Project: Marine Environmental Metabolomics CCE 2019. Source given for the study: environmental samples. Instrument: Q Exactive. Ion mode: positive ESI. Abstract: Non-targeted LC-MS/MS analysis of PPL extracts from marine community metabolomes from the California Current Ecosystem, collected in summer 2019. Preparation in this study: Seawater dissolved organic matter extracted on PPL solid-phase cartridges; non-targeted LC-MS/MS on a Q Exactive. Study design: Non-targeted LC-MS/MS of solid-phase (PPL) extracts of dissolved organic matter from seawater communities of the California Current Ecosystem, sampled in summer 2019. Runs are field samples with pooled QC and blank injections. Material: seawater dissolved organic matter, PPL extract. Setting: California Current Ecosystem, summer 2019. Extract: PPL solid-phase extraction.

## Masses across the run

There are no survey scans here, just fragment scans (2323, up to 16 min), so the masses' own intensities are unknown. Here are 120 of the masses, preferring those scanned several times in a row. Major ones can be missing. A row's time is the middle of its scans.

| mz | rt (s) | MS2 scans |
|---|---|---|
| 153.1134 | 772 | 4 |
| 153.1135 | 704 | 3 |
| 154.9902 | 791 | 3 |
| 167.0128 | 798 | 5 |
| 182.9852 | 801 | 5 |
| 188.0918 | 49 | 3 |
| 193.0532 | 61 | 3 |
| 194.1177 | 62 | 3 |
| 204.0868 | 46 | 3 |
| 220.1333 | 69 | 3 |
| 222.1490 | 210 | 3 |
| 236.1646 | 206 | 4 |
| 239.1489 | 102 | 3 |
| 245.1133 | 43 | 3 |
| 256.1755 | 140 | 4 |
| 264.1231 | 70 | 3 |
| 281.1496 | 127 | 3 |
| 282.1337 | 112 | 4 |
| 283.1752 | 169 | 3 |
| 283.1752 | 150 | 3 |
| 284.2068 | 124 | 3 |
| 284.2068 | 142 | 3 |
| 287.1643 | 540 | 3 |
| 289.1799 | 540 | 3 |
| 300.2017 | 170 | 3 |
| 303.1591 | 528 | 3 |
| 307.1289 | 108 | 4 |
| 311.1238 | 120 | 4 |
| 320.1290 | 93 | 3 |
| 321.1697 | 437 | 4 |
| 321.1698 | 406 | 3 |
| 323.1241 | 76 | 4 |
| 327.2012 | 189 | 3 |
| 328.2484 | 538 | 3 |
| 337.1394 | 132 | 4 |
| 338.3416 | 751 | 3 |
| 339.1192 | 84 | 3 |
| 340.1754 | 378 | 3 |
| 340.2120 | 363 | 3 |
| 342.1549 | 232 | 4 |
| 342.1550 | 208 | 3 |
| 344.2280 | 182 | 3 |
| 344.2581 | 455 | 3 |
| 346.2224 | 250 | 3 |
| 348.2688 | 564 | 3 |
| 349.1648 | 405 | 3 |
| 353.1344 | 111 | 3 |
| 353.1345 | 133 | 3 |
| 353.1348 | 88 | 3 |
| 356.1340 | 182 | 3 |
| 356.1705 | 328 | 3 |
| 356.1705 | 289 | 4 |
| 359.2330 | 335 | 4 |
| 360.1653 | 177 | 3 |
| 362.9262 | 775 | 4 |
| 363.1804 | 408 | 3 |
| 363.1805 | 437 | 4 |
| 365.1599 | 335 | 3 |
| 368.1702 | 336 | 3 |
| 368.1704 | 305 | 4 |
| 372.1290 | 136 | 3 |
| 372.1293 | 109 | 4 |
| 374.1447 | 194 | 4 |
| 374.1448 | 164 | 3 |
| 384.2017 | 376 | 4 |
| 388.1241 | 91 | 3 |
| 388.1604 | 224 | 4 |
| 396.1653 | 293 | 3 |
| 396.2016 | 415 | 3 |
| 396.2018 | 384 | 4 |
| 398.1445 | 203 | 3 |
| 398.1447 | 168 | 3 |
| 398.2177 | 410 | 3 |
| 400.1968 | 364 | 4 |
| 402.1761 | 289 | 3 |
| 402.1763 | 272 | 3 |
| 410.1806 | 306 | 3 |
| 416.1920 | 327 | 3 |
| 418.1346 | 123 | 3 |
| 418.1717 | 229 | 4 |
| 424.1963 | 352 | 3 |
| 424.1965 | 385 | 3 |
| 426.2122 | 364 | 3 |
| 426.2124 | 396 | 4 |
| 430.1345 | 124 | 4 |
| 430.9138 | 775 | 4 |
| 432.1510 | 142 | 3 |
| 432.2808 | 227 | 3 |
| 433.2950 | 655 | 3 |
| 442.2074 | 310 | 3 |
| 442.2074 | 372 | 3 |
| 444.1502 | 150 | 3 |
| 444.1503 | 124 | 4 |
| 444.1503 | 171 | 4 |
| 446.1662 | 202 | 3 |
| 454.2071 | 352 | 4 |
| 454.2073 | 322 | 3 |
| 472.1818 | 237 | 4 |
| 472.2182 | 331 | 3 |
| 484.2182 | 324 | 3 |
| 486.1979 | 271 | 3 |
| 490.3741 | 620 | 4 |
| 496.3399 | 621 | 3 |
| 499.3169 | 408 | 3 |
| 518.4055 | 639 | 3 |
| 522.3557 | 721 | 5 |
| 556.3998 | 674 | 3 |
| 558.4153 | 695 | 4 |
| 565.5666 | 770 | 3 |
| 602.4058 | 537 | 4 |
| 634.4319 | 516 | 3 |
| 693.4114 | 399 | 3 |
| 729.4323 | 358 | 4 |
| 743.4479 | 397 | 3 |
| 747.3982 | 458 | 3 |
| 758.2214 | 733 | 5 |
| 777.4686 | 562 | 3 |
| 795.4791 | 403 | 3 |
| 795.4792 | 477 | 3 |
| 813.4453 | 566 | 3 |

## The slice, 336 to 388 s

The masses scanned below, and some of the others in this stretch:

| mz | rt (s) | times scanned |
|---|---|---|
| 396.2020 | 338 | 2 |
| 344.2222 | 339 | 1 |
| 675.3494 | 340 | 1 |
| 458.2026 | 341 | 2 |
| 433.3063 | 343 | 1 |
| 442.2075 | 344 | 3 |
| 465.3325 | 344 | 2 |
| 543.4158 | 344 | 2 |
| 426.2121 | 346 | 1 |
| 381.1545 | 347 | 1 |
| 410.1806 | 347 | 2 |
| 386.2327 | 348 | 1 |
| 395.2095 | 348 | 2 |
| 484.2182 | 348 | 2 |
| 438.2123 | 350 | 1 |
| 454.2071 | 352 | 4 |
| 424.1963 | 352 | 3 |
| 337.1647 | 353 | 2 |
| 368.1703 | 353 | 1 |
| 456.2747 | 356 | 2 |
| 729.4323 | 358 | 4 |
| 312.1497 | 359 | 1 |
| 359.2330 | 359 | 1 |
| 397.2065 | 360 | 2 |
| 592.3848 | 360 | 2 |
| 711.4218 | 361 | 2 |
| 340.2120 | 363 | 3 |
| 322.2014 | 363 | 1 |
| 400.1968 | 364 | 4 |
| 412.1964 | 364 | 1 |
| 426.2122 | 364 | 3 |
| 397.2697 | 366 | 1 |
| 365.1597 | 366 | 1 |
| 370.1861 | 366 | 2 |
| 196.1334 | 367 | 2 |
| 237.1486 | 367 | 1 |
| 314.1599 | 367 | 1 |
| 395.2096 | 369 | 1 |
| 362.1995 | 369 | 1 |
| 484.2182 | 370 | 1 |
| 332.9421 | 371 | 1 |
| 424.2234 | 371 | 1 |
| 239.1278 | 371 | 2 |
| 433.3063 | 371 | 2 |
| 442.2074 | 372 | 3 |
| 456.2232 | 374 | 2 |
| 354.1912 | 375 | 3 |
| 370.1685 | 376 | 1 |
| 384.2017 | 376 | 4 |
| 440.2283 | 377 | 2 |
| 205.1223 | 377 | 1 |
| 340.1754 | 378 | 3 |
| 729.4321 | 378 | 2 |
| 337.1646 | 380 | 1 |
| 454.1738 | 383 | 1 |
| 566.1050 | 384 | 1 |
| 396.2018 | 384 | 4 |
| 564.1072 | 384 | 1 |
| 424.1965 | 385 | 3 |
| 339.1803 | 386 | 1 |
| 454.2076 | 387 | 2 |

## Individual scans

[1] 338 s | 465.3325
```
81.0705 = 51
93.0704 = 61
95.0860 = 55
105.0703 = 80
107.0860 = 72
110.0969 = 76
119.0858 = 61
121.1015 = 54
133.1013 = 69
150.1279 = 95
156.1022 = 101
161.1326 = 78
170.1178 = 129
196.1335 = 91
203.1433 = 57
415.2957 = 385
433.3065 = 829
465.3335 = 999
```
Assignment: Ion C26H45N2O5+, likely [M+H]+ of C26H44N2O5; structure open.

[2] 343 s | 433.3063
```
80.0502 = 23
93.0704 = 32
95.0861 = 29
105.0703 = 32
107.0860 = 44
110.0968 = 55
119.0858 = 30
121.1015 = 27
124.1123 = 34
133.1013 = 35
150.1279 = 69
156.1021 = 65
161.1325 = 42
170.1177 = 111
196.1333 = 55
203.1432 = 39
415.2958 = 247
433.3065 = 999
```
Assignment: Fragment formulas: 415.2958 C25H39N2O3+, 170.1177 C9H16NO2+, 156.1021 C8H14NO2+, 150.1279 C10H16N+. Ion formula C25H41N2O4+; adduct and structure open.

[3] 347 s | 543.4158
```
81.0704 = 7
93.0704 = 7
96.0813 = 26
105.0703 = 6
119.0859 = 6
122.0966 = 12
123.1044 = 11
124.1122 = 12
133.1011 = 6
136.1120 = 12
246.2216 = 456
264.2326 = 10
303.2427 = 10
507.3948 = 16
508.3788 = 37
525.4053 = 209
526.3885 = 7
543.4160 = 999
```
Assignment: Ion formula C33H55N2O4+; adduct and structure open.

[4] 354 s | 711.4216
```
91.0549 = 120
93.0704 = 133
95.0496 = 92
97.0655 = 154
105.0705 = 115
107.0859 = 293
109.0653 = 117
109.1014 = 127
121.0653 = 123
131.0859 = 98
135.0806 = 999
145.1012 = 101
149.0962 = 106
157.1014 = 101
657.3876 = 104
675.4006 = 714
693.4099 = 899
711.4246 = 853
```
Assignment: Losses from the precursor: 2 H2O to 675.4006. Best ion formula, uncertain: C40H59N2O9+.

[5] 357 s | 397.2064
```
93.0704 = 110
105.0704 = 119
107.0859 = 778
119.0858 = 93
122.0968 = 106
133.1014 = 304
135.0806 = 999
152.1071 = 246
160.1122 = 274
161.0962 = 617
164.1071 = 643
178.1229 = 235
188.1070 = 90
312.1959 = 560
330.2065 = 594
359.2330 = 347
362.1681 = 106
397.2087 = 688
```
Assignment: Low-mass fragments fit 164.1071 C10H14NO+, 160.1122 C11H14N+, 152.1071 C9H14NO+, 135.0806 C9H11O+, 107.0859 C8H11+. Ranked ion formulas (unconfirmed): C22H29N4OS+ 0.15. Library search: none.

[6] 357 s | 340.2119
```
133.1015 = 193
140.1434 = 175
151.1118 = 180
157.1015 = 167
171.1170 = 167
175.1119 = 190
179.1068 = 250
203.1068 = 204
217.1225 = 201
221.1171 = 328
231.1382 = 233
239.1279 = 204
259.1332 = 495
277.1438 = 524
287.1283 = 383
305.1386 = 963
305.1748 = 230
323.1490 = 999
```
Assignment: Losses from the precursor: H2O + NH3 to 305.1748. Best ion formula, uncertain: C18H30NO5+.

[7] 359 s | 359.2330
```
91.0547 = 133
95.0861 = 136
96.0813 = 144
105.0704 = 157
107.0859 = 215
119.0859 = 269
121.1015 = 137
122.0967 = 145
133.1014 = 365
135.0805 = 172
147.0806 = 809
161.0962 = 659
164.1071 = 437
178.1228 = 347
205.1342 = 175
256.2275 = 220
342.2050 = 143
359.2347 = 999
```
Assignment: Best ion formula, uncertain: C21H31N2O3+.

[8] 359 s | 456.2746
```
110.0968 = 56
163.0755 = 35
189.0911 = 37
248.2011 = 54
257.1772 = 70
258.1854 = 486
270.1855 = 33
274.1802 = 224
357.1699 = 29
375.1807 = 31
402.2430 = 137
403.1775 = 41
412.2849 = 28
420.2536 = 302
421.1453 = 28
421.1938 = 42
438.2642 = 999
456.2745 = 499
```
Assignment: Ion formula C27H38NO5+; adduct and structure open.

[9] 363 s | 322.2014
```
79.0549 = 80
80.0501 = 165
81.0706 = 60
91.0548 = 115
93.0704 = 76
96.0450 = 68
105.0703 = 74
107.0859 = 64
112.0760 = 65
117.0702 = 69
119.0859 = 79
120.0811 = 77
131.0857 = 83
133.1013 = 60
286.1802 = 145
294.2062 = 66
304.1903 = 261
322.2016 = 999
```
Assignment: Losses from the precursor: CO to 294.2062, 2 H2O to 286.1802. Ion formula C18H28NO4+; adduct and structure open.

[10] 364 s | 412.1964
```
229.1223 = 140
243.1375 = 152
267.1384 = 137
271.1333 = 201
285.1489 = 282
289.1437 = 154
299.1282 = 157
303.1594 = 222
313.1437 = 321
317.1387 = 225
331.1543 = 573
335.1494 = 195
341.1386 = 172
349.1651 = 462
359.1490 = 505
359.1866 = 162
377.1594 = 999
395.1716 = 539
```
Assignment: Ion C20H30NO8+, likely [M+NH4]+ of C20H26O8; structure open.

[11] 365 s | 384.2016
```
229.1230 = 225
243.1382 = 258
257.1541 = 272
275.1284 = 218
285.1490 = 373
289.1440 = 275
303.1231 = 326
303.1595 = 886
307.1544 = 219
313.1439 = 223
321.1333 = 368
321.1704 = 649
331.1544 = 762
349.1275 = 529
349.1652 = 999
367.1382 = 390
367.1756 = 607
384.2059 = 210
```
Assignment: Ion C19H30NO7+, likely [M+NH4]+ of C19H26O7; structure open.

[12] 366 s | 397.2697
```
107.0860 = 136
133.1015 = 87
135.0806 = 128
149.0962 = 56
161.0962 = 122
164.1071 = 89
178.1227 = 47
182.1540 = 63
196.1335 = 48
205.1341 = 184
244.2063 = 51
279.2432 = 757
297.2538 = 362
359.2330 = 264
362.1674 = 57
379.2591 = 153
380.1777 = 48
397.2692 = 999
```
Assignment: Level 4: C21H36N2O5 | [M+H]+.

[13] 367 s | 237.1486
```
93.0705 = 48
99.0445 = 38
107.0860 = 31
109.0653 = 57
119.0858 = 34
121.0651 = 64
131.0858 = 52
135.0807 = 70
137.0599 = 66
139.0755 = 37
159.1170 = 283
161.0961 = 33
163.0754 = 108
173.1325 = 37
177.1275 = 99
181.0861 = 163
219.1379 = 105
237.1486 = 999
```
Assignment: Ion C14H21O3+, likely [M+H]+ of C14H20O3; structure open.

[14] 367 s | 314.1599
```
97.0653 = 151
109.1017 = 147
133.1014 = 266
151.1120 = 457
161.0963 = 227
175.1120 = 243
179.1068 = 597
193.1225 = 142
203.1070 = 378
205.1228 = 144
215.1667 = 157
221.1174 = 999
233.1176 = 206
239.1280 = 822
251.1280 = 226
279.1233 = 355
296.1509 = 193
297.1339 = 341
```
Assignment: Ion formula C15H24NO6+; adduct and structure open.

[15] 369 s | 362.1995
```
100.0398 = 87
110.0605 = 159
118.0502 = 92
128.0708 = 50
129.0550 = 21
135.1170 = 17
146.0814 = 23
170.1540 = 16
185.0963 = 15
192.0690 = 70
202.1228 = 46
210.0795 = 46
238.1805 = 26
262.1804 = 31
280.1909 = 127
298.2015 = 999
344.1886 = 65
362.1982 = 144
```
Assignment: Peaks explained: 298.2015 C16H28NO4+, 280.1909 C16H26NO3+, 118.0502 C4H8NO3+, 110.0605 C6H8NO+. Level 4: C17H31NO5S | [M+H]+.

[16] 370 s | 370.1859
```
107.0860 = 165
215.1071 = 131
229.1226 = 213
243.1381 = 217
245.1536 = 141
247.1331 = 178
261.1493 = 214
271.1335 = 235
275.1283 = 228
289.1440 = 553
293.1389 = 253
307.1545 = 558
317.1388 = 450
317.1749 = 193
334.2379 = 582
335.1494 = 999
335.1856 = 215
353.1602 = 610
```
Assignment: Ion C18H28NO7+, likely [M+NH4]+ of C18H24O7; structure open.

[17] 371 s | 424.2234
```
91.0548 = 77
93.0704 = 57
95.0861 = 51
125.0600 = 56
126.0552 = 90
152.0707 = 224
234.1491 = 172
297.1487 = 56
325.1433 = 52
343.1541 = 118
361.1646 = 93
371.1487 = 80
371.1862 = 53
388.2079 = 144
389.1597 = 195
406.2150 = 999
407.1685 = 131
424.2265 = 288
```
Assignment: Best ion formula, uncertain: C23H35ClNO4+. This scan alone may not settle the call.

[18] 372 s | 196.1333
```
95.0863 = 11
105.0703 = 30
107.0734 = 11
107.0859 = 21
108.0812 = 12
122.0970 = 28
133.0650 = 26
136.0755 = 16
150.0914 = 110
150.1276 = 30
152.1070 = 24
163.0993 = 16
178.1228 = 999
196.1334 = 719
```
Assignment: Assigned ions: 178.1228 C11H16NO+, 150.0914 C9H12NO+. Ion formula C11H18NO2+; adduct and structure open.

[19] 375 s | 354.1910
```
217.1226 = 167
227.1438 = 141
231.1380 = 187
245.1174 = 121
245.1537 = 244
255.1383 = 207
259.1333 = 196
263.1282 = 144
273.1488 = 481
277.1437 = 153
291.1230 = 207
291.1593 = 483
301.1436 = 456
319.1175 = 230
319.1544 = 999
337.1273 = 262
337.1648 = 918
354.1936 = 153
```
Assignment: Ion C18H28NO6+, likely [M+NH4]+ of C18H24O6; structure open.

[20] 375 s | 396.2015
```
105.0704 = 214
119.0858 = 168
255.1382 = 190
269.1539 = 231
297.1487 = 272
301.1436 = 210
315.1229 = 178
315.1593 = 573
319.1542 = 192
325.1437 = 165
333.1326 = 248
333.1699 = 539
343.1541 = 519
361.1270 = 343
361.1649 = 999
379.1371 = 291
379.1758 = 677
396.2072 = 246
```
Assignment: Ion C20H30NO7+, likely [M+NH4]+ of C20H26O7; structure open.

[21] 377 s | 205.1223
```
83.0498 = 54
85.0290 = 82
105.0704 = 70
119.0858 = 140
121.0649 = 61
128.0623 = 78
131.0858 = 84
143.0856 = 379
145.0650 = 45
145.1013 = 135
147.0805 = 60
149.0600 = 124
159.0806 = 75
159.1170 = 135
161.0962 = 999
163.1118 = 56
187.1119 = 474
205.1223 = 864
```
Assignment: Ion formula C13H17O2+; adduct and structure open.

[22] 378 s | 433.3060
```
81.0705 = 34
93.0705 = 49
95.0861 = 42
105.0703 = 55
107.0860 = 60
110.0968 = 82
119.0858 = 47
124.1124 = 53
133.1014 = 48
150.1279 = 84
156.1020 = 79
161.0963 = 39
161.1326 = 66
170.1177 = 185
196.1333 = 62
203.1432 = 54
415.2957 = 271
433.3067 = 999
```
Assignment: Fragment formulas: 415.2957 C25H39N2O3+, 170.1177 C9H16NO2+. Ion formula C25H41N2O4+; adduct and structure open.

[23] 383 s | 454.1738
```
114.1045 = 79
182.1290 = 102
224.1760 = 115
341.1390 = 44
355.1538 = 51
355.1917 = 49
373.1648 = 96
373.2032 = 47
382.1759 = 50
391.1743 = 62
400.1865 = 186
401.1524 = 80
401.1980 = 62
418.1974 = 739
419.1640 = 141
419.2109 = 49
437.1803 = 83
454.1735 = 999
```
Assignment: Losses from the precursor: HCl to 418.1974. Ranked ion formulas (unconfirmed): C21H29ClN3O6+ 0.14. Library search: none.

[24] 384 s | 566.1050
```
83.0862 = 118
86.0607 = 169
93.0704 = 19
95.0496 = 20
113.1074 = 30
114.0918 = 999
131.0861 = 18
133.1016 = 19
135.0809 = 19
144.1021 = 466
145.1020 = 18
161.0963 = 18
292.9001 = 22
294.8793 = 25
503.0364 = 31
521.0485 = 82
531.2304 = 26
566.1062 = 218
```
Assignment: Low-mass fragments fit 144.1021 C7H14NO2+, 114.0918 C6H12NO+, 86.0607 C4H8NO+, 83.0862 C6H11+. No confident formula. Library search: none.

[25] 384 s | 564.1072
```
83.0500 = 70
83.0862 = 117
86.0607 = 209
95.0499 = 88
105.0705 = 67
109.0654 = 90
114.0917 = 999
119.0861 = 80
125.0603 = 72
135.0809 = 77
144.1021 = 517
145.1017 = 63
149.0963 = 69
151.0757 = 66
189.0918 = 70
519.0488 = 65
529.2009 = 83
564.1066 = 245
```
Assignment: Low-mass fragments fit 144.1021 C7H14NO2+, 114.0917 C6H12NO+, 109.0654 C7H9O+, 86.0607 C4H8NO+, 83.0862 C6H11+. No confident formula. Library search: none.

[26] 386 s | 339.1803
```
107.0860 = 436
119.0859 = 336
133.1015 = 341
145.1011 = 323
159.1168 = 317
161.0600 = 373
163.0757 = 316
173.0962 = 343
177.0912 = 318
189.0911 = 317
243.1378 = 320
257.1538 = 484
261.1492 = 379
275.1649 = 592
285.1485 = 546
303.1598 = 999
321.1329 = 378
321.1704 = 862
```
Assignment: Ion C18H27O6+, likely [M+H]+ of C18H26O6; structure open.

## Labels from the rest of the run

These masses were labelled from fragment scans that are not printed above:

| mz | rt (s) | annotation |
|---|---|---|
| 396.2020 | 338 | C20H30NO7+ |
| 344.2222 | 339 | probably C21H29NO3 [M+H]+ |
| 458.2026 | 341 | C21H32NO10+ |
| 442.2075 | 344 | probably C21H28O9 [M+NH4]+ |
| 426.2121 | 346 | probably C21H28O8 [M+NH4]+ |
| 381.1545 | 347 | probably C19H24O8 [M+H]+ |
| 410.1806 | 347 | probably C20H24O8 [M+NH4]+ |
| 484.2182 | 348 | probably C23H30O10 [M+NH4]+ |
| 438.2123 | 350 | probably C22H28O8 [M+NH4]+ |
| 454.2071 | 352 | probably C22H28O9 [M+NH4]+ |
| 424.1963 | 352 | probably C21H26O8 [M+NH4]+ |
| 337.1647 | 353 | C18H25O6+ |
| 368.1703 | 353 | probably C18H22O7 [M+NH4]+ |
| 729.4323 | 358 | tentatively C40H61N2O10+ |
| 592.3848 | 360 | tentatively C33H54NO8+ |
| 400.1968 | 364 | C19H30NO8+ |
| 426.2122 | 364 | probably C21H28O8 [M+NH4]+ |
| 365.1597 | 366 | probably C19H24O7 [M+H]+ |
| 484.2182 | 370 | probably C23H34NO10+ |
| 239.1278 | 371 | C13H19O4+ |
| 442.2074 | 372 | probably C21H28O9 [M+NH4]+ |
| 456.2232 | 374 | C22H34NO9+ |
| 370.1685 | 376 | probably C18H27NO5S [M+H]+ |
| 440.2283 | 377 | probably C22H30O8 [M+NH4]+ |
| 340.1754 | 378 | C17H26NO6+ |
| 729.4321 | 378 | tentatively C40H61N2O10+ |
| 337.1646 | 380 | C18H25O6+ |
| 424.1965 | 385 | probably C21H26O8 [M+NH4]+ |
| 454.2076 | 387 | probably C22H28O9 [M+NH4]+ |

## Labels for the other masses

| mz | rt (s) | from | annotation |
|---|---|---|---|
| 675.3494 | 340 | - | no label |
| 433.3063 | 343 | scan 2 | C25H41N2O4+ |
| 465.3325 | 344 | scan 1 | probably C26H44N2O5 [M+H]+ |
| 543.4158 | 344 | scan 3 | C33H55N2O4+ |
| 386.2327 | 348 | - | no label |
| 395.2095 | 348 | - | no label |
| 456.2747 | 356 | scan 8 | C27H38NO5+ |
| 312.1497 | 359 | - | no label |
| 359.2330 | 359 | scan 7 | tentatively C21H31N2O3+ |
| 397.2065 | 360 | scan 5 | no label |
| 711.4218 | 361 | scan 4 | tentatively C40H59N2O9+ |
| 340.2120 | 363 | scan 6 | tentatively C18H30NO5+ |
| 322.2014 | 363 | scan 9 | C18H28NO4+ |
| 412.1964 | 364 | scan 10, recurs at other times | probably C20H26O8 [M+NH4]+ (perhaps background, or a peak's tail) |
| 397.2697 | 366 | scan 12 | probably C21H36N2O5 [M+H]+ |
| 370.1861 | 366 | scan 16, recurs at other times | probably C18H24O7 [M+NH4]+ (perhaps background, or a peak's tail) |
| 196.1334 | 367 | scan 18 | C11H18NO2+ |
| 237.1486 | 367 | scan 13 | probably C14H20O3 [M+H]+ |
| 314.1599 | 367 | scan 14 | C15H24NO6+ |
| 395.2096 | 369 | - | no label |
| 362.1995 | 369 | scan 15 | probably C17H31NO5S [M+H]+ |
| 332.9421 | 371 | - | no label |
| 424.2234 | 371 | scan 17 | tentatively C23H35ClNO4+ |
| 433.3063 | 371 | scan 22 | C25H41N2O4+ |
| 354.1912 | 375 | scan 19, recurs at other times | probably C18H24O6 [M+NH4]+ (perhaps background, or a peak's tail) |
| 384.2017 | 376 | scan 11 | probably C19H26O7 [M+NH4]+ |
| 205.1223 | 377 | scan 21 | C13H17O2+ |
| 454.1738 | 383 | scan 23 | no label |
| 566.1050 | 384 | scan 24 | no label |
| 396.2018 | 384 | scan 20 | probably C20H26O7 [M+NH4]+ |
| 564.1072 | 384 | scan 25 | no label |
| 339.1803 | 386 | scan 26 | probably C18H26O6 [M+H]+ |